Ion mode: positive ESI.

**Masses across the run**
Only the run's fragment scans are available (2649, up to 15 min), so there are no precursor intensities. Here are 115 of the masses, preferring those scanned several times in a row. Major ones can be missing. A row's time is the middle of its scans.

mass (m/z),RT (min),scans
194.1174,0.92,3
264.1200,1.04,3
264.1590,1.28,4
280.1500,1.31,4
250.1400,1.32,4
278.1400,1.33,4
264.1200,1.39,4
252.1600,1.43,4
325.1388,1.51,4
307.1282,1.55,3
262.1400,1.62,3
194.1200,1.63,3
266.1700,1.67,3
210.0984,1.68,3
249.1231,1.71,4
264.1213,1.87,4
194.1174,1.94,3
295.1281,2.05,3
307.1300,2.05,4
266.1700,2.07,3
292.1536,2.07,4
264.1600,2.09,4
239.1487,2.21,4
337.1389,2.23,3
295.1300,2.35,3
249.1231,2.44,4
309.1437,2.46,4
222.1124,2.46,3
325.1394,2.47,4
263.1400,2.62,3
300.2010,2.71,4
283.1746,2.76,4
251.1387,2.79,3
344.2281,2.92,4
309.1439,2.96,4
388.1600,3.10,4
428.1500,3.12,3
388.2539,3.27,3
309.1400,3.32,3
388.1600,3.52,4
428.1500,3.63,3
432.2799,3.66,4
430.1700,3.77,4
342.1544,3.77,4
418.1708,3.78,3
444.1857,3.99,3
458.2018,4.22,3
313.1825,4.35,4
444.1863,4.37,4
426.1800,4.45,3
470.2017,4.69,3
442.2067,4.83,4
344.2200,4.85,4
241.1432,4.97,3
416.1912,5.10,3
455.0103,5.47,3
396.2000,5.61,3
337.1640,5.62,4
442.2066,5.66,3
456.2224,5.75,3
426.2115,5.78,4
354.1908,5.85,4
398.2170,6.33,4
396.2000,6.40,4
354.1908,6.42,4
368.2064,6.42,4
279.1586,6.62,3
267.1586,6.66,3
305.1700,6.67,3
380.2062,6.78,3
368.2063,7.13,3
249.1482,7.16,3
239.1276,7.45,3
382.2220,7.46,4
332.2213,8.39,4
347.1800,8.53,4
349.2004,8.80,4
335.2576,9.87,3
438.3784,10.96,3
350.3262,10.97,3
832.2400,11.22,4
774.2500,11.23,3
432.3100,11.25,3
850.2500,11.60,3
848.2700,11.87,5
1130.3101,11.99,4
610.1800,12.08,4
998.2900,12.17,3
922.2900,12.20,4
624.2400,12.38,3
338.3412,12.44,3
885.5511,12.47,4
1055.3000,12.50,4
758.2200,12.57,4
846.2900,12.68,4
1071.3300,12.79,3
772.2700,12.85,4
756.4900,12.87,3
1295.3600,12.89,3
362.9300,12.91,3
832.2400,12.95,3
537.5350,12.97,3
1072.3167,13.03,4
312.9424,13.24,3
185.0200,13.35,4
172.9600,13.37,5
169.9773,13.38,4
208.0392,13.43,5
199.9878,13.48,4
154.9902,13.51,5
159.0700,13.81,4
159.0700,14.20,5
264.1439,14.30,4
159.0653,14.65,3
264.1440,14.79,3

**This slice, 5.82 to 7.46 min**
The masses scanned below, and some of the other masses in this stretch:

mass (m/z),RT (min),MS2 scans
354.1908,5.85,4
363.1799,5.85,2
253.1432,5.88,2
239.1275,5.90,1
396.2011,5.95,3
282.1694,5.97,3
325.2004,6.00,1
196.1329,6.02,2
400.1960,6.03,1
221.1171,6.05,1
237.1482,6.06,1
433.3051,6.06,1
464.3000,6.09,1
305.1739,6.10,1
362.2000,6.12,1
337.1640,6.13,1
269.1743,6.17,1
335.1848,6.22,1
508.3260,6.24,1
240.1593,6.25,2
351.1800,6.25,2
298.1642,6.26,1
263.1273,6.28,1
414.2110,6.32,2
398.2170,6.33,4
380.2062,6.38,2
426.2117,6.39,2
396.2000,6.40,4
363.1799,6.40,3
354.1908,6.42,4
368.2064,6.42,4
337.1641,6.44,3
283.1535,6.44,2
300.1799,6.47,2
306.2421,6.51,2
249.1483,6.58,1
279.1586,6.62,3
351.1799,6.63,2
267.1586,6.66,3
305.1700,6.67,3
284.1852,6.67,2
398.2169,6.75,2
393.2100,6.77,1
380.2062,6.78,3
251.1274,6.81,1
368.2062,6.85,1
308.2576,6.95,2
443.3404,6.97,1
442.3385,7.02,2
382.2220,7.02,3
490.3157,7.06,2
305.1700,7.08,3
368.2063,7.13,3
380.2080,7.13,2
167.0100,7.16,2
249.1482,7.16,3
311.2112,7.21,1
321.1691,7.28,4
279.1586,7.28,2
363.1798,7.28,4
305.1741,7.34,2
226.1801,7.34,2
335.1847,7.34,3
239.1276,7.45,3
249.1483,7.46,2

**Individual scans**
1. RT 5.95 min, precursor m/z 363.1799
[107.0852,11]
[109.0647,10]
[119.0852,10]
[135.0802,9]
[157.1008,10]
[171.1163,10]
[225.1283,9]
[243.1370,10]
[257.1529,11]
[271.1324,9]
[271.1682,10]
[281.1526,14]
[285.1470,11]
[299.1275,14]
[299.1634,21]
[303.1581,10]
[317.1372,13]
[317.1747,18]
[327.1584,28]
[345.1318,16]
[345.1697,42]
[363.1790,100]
Composition C20H27O6+; not identified further.
Peak formulas, by exact mass: 107.0852: C8H11+ | 109.0647: C7H9O+ | 119.0852: C9H11+ | 135.0802: C9H11O+ | 157.1008: C12H13+ | 171.1163: C13H15+ | 243.1370: C16H19O2+ | 257.1529: C17H21O2+ | 271.1324: C17H19O3+ (C3H8O3 lost) | 271.1682: C18H23O2+ (C2H4O4 lost) | 281.1526: C19H21O2+ | 299.1275: C18H19O4+ | 299.1634: C19H23O3+ (CH2O2 + H2O lost) | 303.1581: C18H23O4+ (C2H4O2 lost) | 317.1372: C18H21O5+ (C2H6O lost) | 317.1747: C19H25O4+ (CH2O2 lost) | 327.1584: C20H23O4+ (2 H2O lost) | 345.1697: C20H25O5+ (H2O lost) | 363.1790: precursor

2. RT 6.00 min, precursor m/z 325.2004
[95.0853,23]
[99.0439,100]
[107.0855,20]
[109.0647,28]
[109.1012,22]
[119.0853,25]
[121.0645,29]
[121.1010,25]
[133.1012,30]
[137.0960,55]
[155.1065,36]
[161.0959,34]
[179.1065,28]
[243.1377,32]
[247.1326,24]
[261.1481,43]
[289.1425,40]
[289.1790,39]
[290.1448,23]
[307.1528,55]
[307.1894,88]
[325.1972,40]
Composition C18H29O5+; not identified further.
Peak formulas, by exact mass: 95.0853: C7H11+ | 99.0439: C5H7O2+ | 107.0855: C8H11+ | 109.0647: C7H9O+ | 109.1012: C8H13+ | 119.0853: C9H11+ | 121.0645: C8H9O+ | 137.0960: C9H13O+ | 155.1065: C9H15O2+ | 161.0959: C11H13O+ | 179.1065: C11H15O2+ | 243.1377: C16H19O2+ | 247.1326: C15H19O3+ | 261.1481: C16H21O3+ | 289.1790: C18H25O3+ (2 H2O lost) | 307.1894: C18H27O4+ (H2O lost) | 325.1972: precursor

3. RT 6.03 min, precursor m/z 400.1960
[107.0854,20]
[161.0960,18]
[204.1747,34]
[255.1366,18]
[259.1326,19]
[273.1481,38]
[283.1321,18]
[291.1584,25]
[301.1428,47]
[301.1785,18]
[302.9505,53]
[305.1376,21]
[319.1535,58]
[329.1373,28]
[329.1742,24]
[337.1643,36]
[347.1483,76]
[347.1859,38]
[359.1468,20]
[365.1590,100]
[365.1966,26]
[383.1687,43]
Composition C19H30NO8+; not identified further.
Peak formulas, by exact mass: 107.0854: C8H11+ | 161.0960: C11H13O+ | 204.1747: C14H22N+ | 255.1366: C17H19O2+ | 259.1326: C16H19O3+ | 273.1481: C17H21O3+ | 283.1321: C18H19O3+ | 291.1584: C17H23O4+ | 301.1428: C18H21O4+ | 305.1376: C17H21O5+ | 319.1535: C18H23O5+ | 329.1373: C19H21O5+ | 337.1643: C18H25O6+ (CH5NO2 lost) | 347.1483: C19H23O6+ (2 H2O + NH3 lost) | 365.1590: C19H25O7+ (H2O + NH3 lost) | 383.1687: C19H27O8+ (NH3 lost)

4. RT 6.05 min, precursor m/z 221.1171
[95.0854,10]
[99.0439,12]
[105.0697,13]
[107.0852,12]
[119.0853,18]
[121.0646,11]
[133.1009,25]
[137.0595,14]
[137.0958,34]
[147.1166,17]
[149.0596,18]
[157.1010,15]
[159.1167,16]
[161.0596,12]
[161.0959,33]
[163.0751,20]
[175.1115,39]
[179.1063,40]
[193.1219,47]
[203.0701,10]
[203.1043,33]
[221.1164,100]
Composition C13H17O3+; not identified further.
Peak formulas, by exact mass: 95.0854: C7H11+ | 99.0439: C5H7O2+ | 105.0697: C8H9+ | 107.0852: C8H11+ | 119.0853: C9H11+ | 121.0646: C8H9O+ | 137.0595: C8H9O2+ (C5H8O lost) | 137.0958: C9H13O+ (C4H4O2 lost) | 147.1166: C11H15+ (C2H2O3 lost) | 149.0596: C9H9O2+ (C4H8O lost) | 157.1010: C12H13+ (CH2O2 + H2O lost) | 159.1167: C12H15+ (CH2O3 lost) | 161.0596: C10H9O2+ (C3H8O lost) | 161.0959: C11H13O+ (C2H4O2 lost) | 163.0751: C10H11O2+ (C3H6O lost) | 175.1115: C12H15O+ (CH2O2 lost) | 179.1063: C11H15O2+ (C2H2O lost) | 193.1219: C12H17O2+ (CO lost) | 221.1164: precursor

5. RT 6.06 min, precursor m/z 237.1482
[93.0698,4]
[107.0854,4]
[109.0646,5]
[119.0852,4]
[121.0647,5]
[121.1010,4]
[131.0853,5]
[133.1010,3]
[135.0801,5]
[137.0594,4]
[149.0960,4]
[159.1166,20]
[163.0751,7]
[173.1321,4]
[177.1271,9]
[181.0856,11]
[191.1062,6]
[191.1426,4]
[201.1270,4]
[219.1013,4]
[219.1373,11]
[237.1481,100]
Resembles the [M+H-2H2O]+ spectrum of Dihydroartemisinin (CC1CCC2C(C)C(O)OC3OC4(C)CCC1C32OO4, m/z 249.1485); the precursor differs by -C. That gives C14H21O3+. The link is tentative.
Peak formulas, by exact mass: 93.0698: C7H9+ | 107.0854: C8H11+ | 109.0646: C7H9O+ | 119.0852: C9H11+ | 121.0647: C8H9O+ | 131.0853: C10H11+ | 135.0801: C9H11O+ | 137.0594: C8H9O2+ | 149.0960: C10H13O+ (C4H8O2 lost) | 159.1166: C12H15+ (C2H6O3 lost) | 173.1321: C13H17+ (CH2O2 + H2O lost) | 177.1271: C12H17O+ (C2H4O2 lost) | 191.1062: C12H15O2+ (C2H6O lost) | 191.1426: C13H19O+ (CH2O2 lost) | 201.1270: C14H17O+ (2 H2O lost) | 219.1373: C14H19O2+ (H2O lost) | 237.1481: precursor

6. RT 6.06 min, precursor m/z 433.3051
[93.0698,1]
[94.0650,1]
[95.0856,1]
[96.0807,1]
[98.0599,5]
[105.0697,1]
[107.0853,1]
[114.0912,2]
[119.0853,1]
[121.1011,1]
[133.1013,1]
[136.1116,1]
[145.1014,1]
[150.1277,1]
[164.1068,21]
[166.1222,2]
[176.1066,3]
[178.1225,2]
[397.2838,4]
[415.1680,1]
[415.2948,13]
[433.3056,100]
Composition C25H41N2O4+; not identified further.
Peak formulas, by exact mass: 93.0698: C7H9+ | 98.0599: C5H8NO+ | 114.0912: C6H12NO+ | 136.1116: C9H14N+ | 164.1068: C10H14NO+ | 166.1222: C10H16NO+ | 176.1066: C11H14NO+ | 178.1225: C11H16NO+ | 397.2838: C25H37N2O2+ (2 H2O lost) | 415.2948: C25H39N2O3+ (H2O lost) | 433.3056: precursor

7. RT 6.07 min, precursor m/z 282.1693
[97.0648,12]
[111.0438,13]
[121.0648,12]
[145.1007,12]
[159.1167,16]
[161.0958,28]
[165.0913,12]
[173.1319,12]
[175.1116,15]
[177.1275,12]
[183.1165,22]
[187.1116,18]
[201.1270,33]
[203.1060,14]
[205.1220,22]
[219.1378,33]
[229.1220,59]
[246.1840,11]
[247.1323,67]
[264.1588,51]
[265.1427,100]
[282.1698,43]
Composition C15H24NO4+; not identified further.
Peak formulas, by exact mass: 97.0648: C6H9O+ | 111.0438: C6H7O2+ | 121.0648: C8H9O+ | 159.1167: C12H15+ | 161.0958: C11H13O+ | 165.0913: C10H13O2+ | 173.1319: C13H17+ | 175.1116: C12H15O+ | 177.1275: C12H17O+ | 183.1165: C14H15+ | 187.1116: C13H15O+ | 201.1270: C14H17O+ | 203.1060: C13H15O2+ | 205.1220: C13H17O2+ (C2H7NO2 lost) | 219.1378: C14H19O2+ (CH5NO2 lost) | 229.1220: C15H17O2+ (2 H2O + NH3 lost) | 247.1323: C15H19O3+ (H2O + NH3 lost) | 264.1588: C15H22NO3+ (H2O lost) | 265.1427: C15H21O4+ (NH3 lost) | 282.1698: precursor

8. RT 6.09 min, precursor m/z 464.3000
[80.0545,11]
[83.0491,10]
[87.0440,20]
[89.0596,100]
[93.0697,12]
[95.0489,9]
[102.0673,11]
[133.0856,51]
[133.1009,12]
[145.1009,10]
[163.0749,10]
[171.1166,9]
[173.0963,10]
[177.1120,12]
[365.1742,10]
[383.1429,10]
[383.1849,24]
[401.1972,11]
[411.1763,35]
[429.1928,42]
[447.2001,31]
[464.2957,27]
Composition C26H42NO6+; not identified further.
Peak formulas, by exact mass: 83.0491: C5H7O+ | 87.0440: C4H7O2+ | 93.0697: C7H9+ | 95.0489: C6H7O+ | 163.0749: C10H11O2+ | 171.1166: C13H15+ | 173.0963: C12H13O+ | 464.2957: precursor

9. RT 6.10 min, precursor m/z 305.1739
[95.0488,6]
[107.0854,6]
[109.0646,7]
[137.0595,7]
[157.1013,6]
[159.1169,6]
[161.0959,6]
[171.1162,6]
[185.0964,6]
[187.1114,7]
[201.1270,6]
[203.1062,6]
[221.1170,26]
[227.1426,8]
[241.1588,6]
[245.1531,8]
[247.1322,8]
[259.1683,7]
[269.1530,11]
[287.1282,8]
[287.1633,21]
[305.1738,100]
Composition C18H25O4+; not identified further.
Peak formulas, by exact mass: 95.0488: C6H7O+ | 107.0854: C8H11+ | 109.0646: C7H9O+ | 137.0595: C8H9O2+ | 157.1013: C12H13+ | 159.1169: C12H15+ | 161.0959: C11H13O+ | 171.1162: C13H15+ | 185.0964: C13H13O+ | 187.1114: C13H15O+ | 201.1270: C14H17O+ | 203.1062: C13H15O2+ | 221.1170: C13H17O3+ (C5H8O lost) | 227.1426: C16H19O+ (C2H6O3 lost) | 241.1588: C17H21O+ (CH2O2 + H2O lost) | 245.1531: C16H21O2+ (C2H4O2 lost) | 247.1322: C15H19O3+ (C3H6O lost) | 259.1683: C17H23O2+ (CH2O2 lost) | 269.1530: C18H21O2+ (2 H2O lost) | 287.1633: C18H23O3+ (H2O lost) | 305.1738: precursor

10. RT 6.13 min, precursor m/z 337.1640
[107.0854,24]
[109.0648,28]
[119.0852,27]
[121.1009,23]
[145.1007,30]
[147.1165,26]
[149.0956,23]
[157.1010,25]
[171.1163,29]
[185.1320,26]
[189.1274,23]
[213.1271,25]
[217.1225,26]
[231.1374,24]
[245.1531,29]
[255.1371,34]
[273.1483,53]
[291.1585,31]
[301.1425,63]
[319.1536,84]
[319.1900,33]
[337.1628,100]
Ion C18H25O6+, likely [M+H]+ of C18H24O6; structure open.
Peak formulas, by exact mass: 107.0854: C8H11+ | 109.0648: C7H9O+ | 119.0852: C9H11+ | 147.1165: C11H15+ | 149.0956: C10H13O+ | 157.1010: C12H13+ | 171.1163: C13H15+ | 185.1320: C14H17+ | 189.1274: C13H17O+ | 213.1271: C15H17O+ | 217.1225: C14H17O2+ | 231.1374: C15H19O2+ | 245.1531: C16H21O2+ (C2H4O4 lost) | 255.1371: C17H19O2+ | 273.1483: C17H21O3+ (CH2O2 + H2O lost) | 291.1585: C17H23O4+ (CH2O2 lost) | 301.1425: C18H21O4+ (2 H2O lost) | 319.1536: C18H23O5+ (H2O lost) | 337.1628: precursor

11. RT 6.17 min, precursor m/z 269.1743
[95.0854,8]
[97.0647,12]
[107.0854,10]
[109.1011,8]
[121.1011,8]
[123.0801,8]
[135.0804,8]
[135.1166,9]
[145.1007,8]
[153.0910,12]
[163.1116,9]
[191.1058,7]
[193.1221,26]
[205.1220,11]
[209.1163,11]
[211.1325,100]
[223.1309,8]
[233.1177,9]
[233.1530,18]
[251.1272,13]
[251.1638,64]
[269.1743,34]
Composition C15H25O4+; not identified further.
Peak formulas, by exact mass: 95.0854: C7H11+ | 97.0647: C6H9O+ | 107.0854: C8H11+ | 109.1011: C8H13+ | 123.0801: C8H11O+ | 135.0804: C9H11O+ | 135.1166: C10H15+ | 153.0910: C9H13O2+ | 163.1116: C11H15O+ | 191.1058: C12H15O2+ | 193.1221: C12H17O2+ (C3H8O2 lost) | 205.1220: C13H17O2+ | 209.1163: C12H17O3+ (C3H8O lost) | 211.1325: C12H19O3+ (C3H6O lost) | 233.1530: C15H21O2+ (2 H2O lost) | 251.1638: C15H23O3+ (H2O lost) | 269.1743: precursor

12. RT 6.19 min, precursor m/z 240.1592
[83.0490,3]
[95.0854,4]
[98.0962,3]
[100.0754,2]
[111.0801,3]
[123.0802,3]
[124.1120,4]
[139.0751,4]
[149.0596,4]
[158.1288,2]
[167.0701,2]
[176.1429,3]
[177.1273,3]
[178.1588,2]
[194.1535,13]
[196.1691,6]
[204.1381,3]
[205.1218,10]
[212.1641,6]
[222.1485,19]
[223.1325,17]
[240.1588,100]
Composition C13H22NO3+; not identified further.
Peak formulas, by exact mass: 83.0490: C5H7O+ | 95.0854: C7H11+ | 98.0962: C6H12N+ | 100.0754: C5H10NO+ | 111.0801: C7H11O+ | 123.0802: C8H11O+ | 124.1120: C8H14N+ | 139.0751: C8H11O2+ | 167.0701: C9H11O3+ (C4H11N lost) | 176.1429: C12H18N+ (CH2O2 + H2O lost) | 177.1273: C12H17O+ (CH5NO2 lost) | 178.1588: C12H20N+ (CH2O3 lost) | 194.1535: C12H20NO+ (CH2O2 lost) | 196.1691: C12H22NO+ (CO2 lost) | 204.1381: C13H18NO+ (2 H2O lost) | 205.1218: C13H17O2+ (H2O + NH3 lost) | 212.1641: C12H22NO2+ (CO lost) | 222.1485: C13H20NO2+ (H2O lost) | 223.1325: C13H19O3+ (NH3 lost) | 240.1588: precursor

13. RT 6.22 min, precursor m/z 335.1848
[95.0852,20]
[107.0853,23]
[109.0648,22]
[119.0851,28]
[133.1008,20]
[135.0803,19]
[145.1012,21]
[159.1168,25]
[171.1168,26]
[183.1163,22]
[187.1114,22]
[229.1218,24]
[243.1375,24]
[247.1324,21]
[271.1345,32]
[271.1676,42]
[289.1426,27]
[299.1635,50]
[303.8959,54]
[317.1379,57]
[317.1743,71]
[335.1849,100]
Composition C19H27O5+; not identified further.
Peak formulas, by exact mass: 95.0852: C7H11+ | 107.0853: C8H11+ | 109.0648: C7H9O+ | 119.0851: C9H11+ | 135.0803: C9H11O+ | 159.1168: C12H15+ | 171.1168: C13H15+ | 183.1163: C14H15+ | 187.1114: C13H15O+ | 229.1218: C15H17O2+ | 243.1375: C16H19O2+ (C3H8O3 lost) | 247.1324: C15H19O3+ (C4H8O2 lost) | 289.1426: C17H21O4+ (C2H6O lost) | 299.1635: C19H23O3+ (2 H2O lost) | 317.1743: C19H25O4+ (H2O lost) | 335.1849: precursor

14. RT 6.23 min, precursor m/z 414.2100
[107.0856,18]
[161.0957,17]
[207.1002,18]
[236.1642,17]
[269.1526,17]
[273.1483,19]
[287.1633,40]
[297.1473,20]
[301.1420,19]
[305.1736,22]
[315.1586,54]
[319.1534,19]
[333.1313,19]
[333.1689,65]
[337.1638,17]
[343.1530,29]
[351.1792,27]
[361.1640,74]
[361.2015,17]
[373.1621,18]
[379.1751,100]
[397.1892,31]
Ion C20H32NO8+, likely [M+NH4]+ of C20H28O8; structure open.
Peak formulas, by exact mass: 107.0856: C8H11+ | 161.0957: C11H13O+ | 207.1002: C12H15O3+ | 236.1642: C14H22NO2+ | 269.1526: C18H21O2+ | 273.1483: C17H21O3+ | 287.1633: C18H23O3+ | 297.1473: C19H21O3+ | 301.1420: C18H21O4+ | 305.1736: C18H25O4+ | 315.1586: C19H23O4+ | 319.1534: C18H23O5+ | 333.1689: C19H25O5+ | 337.1638: C18H25O6+ (C2H7NO2 lost) | 343.1530: C20H23O5+ | 351.1792: C19H27O6+ (CH5NO2 lost) | 361.1640: C20H25O6+ (2 H2O + NH3 lost) | 379.1751: C20H27O7+ (H2O + NH3 lost)

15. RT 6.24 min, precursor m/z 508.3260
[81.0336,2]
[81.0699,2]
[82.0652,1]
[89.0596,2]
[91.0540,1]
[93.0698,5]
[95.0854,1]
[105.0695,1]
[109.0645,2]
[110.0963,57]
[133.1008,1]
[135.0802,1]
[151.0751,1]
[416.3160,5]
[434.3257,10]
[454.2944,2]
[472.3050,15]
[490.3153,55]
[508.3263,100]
Composition C28H46NO7+; not identified further.
Peak formulas, by exact mass: 93.0698: C7H9+ | 110.0963: C7H12N+ | 416.3160: C26H42NO3+ (C2H4O4 lost) | 434.3257: C26H44NO4+ (C2H2O3 lost) | 472.3050: C28H42NO5+ (2 H2O lost) | 490.3153: C28H44NO6+ (H2O lost) | 508.3263: precursor

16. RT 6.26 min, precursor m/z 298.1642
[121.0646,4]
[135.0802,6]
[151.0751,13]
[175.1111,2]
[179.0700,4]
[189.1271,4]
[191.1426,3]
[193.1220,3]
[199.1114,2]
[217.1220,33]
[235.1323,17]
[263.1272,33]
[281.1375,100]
Ion C15H24NO5+, likely [M+NH4]+ of C15H20O5; structure open.
Peak formulas, by exact mass: 121.0646: C8H9O+ | 135.0802: C9H11O+ | 151.0751: C9H11O2+ | 179.0700: C10H11O3+ | 189.1271: C13H17O+ | 217.1220: C14H17O2+ | 235.1323: C14H19O3+ (CH5NO2 lost) | 263.1272: C15H19O4+ (H2O + NH3 lost) | 281.1375: C15H21O5+ (NH3 lost)

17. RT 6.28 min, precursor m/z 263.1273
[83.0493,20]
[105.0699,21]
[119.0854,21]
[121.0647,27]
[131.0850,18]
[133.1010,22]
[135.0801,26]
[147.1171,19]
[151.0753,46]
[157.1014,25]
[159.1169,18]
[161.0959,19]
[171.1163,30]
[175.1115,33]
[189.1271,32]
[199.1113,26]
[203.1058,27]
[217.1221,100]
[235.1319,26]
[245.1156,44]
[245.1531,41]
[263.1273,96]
Composition C15H19O4+; not identified further.
Peak formulas, by exact mass: 83.0493: C5H7O+ | 105.0699: C8H9+ | 119.0854: C9H11+ | 121.0647: C8H9O+ | 131.0850: C10H11+ | 135.0801: C9H11O+ | 147.1171: C11H15+ | 151.0753: C9H11O2+ | 157.1014: C12H13+ | 159.1169: C12H15+ | 161.0959: C11H13O+ | 171.1163: C13H15+ (C2H4O4 lost) | 175.1115: C12H15O+ (C3H4O3 lost) | 189.1271: C13H17O+ (C2H2O3 lost) | 199.1113: C14H15O+ (CH2O2 + H2O lost) | 203.1058: C13H15O2+ (C2H4O2 lost) | 217.1221: C14H17O2+ (CH2O2 lost) | 235.1319: C14H19O3+ (CO lost) | 263.1273: precursor

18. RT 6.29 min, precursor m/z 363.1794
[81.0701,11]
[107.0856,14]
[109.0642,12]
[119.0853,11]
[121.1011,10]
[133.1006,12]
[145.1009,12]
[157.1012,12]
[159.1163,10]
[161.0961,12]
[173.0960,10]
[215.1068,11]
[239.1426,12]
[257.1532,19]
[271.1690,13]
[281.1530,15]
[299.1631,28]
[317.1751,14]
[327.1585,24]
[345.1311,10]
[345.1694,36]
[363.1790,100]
Composition C20H27O6+; not identified further.
Peak formulas, by exact mass: 81.0701: C6H9+ | 107.0856: C8H11+ | 109.0642: C7H9O+ | 119.0853: C9H11+ | 157.1012: C12H13+ | 159.1163: C12H15+ | 161.0961: C11H13O+ | 173.0960: C12H13O+ | 215.1068: C14H15O2+ | 239.1426: C17H19O+ | 257.1532: C17H21O2+ | 271.1690: C18H23O2+ (C2H4O4 lost) | 281.1530: C19H21O2+ | 299.1631: C19H23O3+ (CH2O2 + H2O lost) | 317.1751: C19H25O4+ (CH2O2 lost) | 327.1585: C20H23O4+ (2 H2O lost) | 345.1694: C20H25O5+ (H2O lost) | 363.1790: precursor

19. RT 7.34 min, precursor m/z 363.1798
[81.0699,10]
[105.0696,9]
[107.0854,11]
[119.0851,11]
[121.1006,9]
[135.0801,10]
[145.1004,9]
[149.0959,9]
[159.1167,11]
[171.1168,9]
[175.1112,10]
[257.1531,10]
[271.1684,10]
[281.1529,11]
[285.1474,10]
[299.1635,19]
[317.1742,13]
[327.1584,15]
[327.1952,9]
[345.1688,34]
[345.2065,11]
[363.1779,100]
Ion C20H27O6+, likely [M+H]+ of C20H26O6; structure open.
Peak formulas, by exact mass: 81.0699: C6H9+ | 105.0696: C8H9+ | 107.0854: C8H11+ | 119.0851: C9H11+ | 135.0801: C9H11O+ | 149.0959: C10H13O+ | 159.1167: C12H15+ | 171.1168: C13H15+ | 175.1112: C12H15O+ | 257.1531: C17H21O2+ | 271.1684: C18H23O2+ (C2H4O4 lost) | 281.1529: C19H21O2+ | 285.1474: C18H21O3+ (C2H6O3 lost) | 299.1635: C19H23O3+ (CH2O2 + H2O lost) | 317.1742: C19H25O4+ (CH2O2 lost) | 327.1584: C20H23O4+ (2 H2O lost) | 345.1688: C20H25O5+ (H2O lost) | 363.1779: precursor

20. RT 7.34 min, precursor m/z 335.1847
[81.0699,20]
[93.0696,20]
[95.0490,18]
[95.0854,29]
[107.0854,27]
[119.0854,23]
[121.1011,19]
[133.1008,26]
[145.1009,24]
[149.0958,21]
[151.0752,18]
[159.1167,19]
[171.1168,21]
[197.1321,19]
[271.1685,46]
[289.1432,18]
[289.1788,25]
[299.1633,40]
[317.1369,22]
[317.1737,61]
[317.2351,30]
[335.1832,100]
Composition C19H27O5+; not identified further.
Peak formulas, by exact mass: 81.0699: C6H9+ | 93.0696: C7H9+ | 95.0490: C6H7O+ | 95.0854: C7H11+ | 107.0854: C8H11+ | 119.0854: C9H11+ | 149.0958: C10H13O+ | 151.0752: C9H11O2+ | 159.1167: C12H15+ | 171.1168: C13H15+ | 197.1321: C15H17+ | 271.1685: C18H23O2+ (CH2O2 + H2O lost) | 289.1432: C17H21O4+ (C2H6O lost) | 289.1788: C18H25O3+ (CH2O2 lost) | 299.1633: C19H23O3+ (2 H2O lost) | 317.1737: C19H25O4+ (H2O lost) | 335.1832: precursor

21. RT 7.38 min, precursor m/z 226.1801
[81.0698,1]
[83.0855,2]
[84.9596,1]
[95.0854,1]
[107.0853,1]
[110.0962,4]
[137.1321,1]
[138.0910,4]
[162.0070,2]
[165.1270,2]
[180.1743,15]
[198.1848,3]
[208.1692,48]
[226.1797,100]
Ion C13H24NO2+, likely [M+H]+ of C13H23NO2; structure open.
Peak formulas, by exact mass: 83.0855: C6H11+ | 110.0962: C7H12N+ | 138.0910: C8H12NO+ (C5H12O lost) | 180.1743: C12H22N+ (CH2O2 lost) | 198.1848: C12H24NO+ (CO lost) | 208.1692: C13H22NO+ (H2O lost) | 226.1797: precursor

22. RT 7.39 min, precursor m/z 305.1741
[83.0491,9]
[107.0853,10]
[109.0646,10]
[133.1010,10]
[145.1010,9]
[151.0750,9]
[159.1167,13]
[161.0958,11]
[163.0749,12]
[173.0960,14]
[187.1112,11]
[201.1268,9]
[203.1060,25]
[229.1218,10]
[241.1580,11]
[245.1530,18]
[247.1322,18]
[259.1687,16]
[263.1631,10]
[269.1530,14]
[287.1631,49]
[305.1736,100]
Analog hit: parthenolide | C=C1C(=O)OC2C1CCC(C)=CCCC1(C)OC21 | [M+H]+ | delta +56.0262 | +C3H4O. That gives C18H24O4 ([M+H]+). Treat the relationship as a lead only.
Peak formulas, by exact mass: 107.0853: C8H11+ | 109.0646: C7H9O+ | 151.0750: C9H11O2+ | 159.1167: C12H15+ | 161.0958: C11H13O+ | 173.0960: C12H13O+ | 187.1112: C13H15O+ | 201.1268: C14H17O+ | 203.1060: C13H15O2+ | 229.1218: C15H17O2+ (C3H8O2 lost) | 241.1580: C17H21O+ (CH2O2 + H2O lost) | 245.1530: C16H21O2+ (C2H4O2 lost) | 247.1322: C15H19O3+ (C3H6O lost) | 259.1687: C17H23O2+ (CH2O2 lost) | 269.1530: C18H21O2+ (2 H2O lost) | 287.1631: C18H23O3+ (H2O lost) | 305.1736: precursor

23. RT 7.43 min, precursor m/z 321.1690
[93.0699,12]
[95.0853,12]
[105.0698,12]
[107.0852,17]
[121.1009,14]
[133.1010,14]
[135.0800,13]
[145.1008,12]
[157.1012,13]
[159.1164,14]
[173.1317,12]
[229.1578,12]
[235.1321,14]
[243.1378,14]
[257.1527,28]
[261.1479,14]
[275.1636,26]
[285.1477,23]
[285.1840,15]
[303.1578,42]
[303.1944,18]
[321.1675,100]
Ion C18H25O5+, likely [M+H]+ of C18H24O5; structure open.
Peak formulas, by exact mass: 93.0699: C7H9+ | 95.0853: C7H11+ | 105.0698: C8H9+ | 107.0852: C8H11+ | 135.0800: C9H11O+ | 157.1012: C12H13+ | 159.1164: C12H15+ | 173.1317: C13H17+ | 229.1578: C16H21O+ (C2H4O4 lost) | 235.1321: C14H19O3+ (C4H6O2 lost) | 243.1378: C16H19O2+ (C2H6O3 lost) | 257.1527: C17H21O2+ (CH2O2 + H2O lost) | 261.1479: C16H21O3+ (C2H4O2 lost) | 275.1636: C17H23O3+ (CH2O2 lost) | 285.1477: C18H21O3+ (2 H2O lost) | 303.1578: C18H23O4+ (H2O lost) | 321.1675: precursor

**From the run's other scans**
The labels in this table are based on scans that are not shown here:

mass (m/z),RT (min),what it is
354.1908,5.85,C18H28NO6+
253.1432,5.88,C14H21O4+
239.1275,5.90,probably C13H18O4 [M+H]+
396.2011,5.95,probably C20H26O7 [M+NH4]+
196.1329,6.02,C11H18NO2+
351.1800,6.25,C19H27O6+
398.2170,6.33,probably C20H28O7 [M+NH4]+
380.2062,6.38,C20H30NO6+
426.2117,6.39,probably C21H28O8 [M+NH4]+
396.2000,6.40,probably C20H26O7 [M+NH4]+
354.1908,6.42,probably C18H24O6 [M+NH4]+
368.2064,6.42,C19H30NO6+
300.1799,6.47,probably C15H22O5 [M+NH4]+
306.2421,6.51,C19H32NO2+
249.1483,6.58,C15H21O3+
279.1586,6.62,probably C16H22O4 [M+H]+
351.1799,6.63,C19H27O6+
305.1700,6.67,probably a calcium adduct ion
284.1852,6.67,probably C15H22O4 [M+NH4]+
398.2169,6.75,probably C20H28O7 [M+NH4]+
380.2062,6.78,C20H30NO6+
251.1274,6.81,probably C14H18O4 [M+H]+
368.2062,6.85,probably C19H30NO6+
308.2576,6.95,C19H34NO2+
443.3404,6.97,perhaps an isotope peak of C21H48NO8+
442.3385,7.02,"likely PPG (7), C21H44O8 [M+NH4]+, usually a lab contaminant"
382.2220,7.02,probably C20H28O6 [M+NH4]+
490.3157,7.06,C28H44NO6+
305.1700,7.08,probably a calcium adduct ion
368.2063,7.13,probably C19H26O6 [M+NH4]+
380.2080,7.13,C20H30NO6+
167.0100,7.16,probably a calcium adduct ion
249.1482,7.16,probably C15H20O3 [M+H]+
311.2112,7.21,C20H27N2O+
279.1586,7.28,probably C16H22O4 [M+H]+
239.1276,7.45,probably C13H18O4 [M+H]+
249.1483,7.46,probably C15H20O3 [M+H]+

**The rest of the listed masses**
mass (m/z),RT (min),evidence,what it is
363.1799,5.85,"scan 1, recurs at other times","C20H27O6+ (perhaps background, or a peak's tail)"
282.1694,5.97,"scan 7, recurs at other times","C15H24NO4+ (perhaps background, or a peak's tail)"
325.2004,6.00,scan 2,C18H29O5+
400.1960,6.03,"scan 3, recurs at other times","C19H30NO8+ (perhaps background, or a peak's tail)"
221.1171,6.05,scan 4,C13H17O3+
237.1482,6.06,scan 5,C14H21O3+
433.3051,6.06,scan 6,C25H41N2O4+
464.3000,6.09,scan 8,C26H42NO6+
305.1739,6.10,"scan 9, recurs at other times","C18H25O4+ (perhaps background, or a peak's tail)"
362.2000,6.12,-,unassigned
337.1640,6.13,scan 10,probably C18H24O6 [M+H]+
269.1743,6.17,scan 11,C15H25O4+
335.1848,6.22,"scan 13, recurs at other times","C19H27O5+ (perhaps background, or a peak's tail)"
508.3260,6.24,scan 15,C28H46NO7+
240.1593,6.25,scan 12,C13H22NO3+
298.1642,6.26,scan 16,probably C15H20O5 [M+NH4]+
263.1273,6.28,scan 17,C15H19O4+
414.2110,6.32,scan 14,probably C20H28O8 [M+NH4]+
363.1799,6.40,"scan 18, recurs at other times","C20H27O6+ (perhaps background, or a peak's tail)"
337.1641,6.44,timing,probably [M+H]+ of the molecule that gives 354.1908 (C18H24O6)
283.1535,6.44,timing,probably [M+H]+ of the molecule that gives 300.1799 (C15H22O5)
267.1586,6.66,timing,probably [M+H]+ of the molecule that gives 284.1852 (C15H22O4)
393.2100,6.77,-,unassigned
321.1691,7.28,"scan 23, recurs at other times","probably C18H24O5 [M+H]+ (perhaps background, or a peak's tail)"
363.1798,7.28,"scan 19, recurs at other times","probably C20H26O6 [M+H]+ (perhaps background, or a peak's tail)"
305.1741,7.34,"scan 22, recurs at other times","probably C18H24O4 [M+H]+ (perhaps background, or a peak's tail)"
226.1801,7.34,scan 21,probably C13H23NO2 [M+H]+
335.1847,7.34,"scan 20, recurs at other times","C19H27O5+ (perhaps background, or a peak's tail)"

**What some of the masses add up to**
- At 6.42 min, 2 masses probably come from one molecule, C18H24O6: 354.1908 [M+NH4]+ and 337.1641 [M+H]+.
- At 6.47 min, 2 masses probably come from one molecule, C15H22O5: 300.1799 [M+NH4]+ and 283.1535 [M+H]+.
- At 6.67 min, 2 masses probably come from one molecule, C15H22O4: 284.1852 [M+NH4]+ and 267.1586 [M+H]+.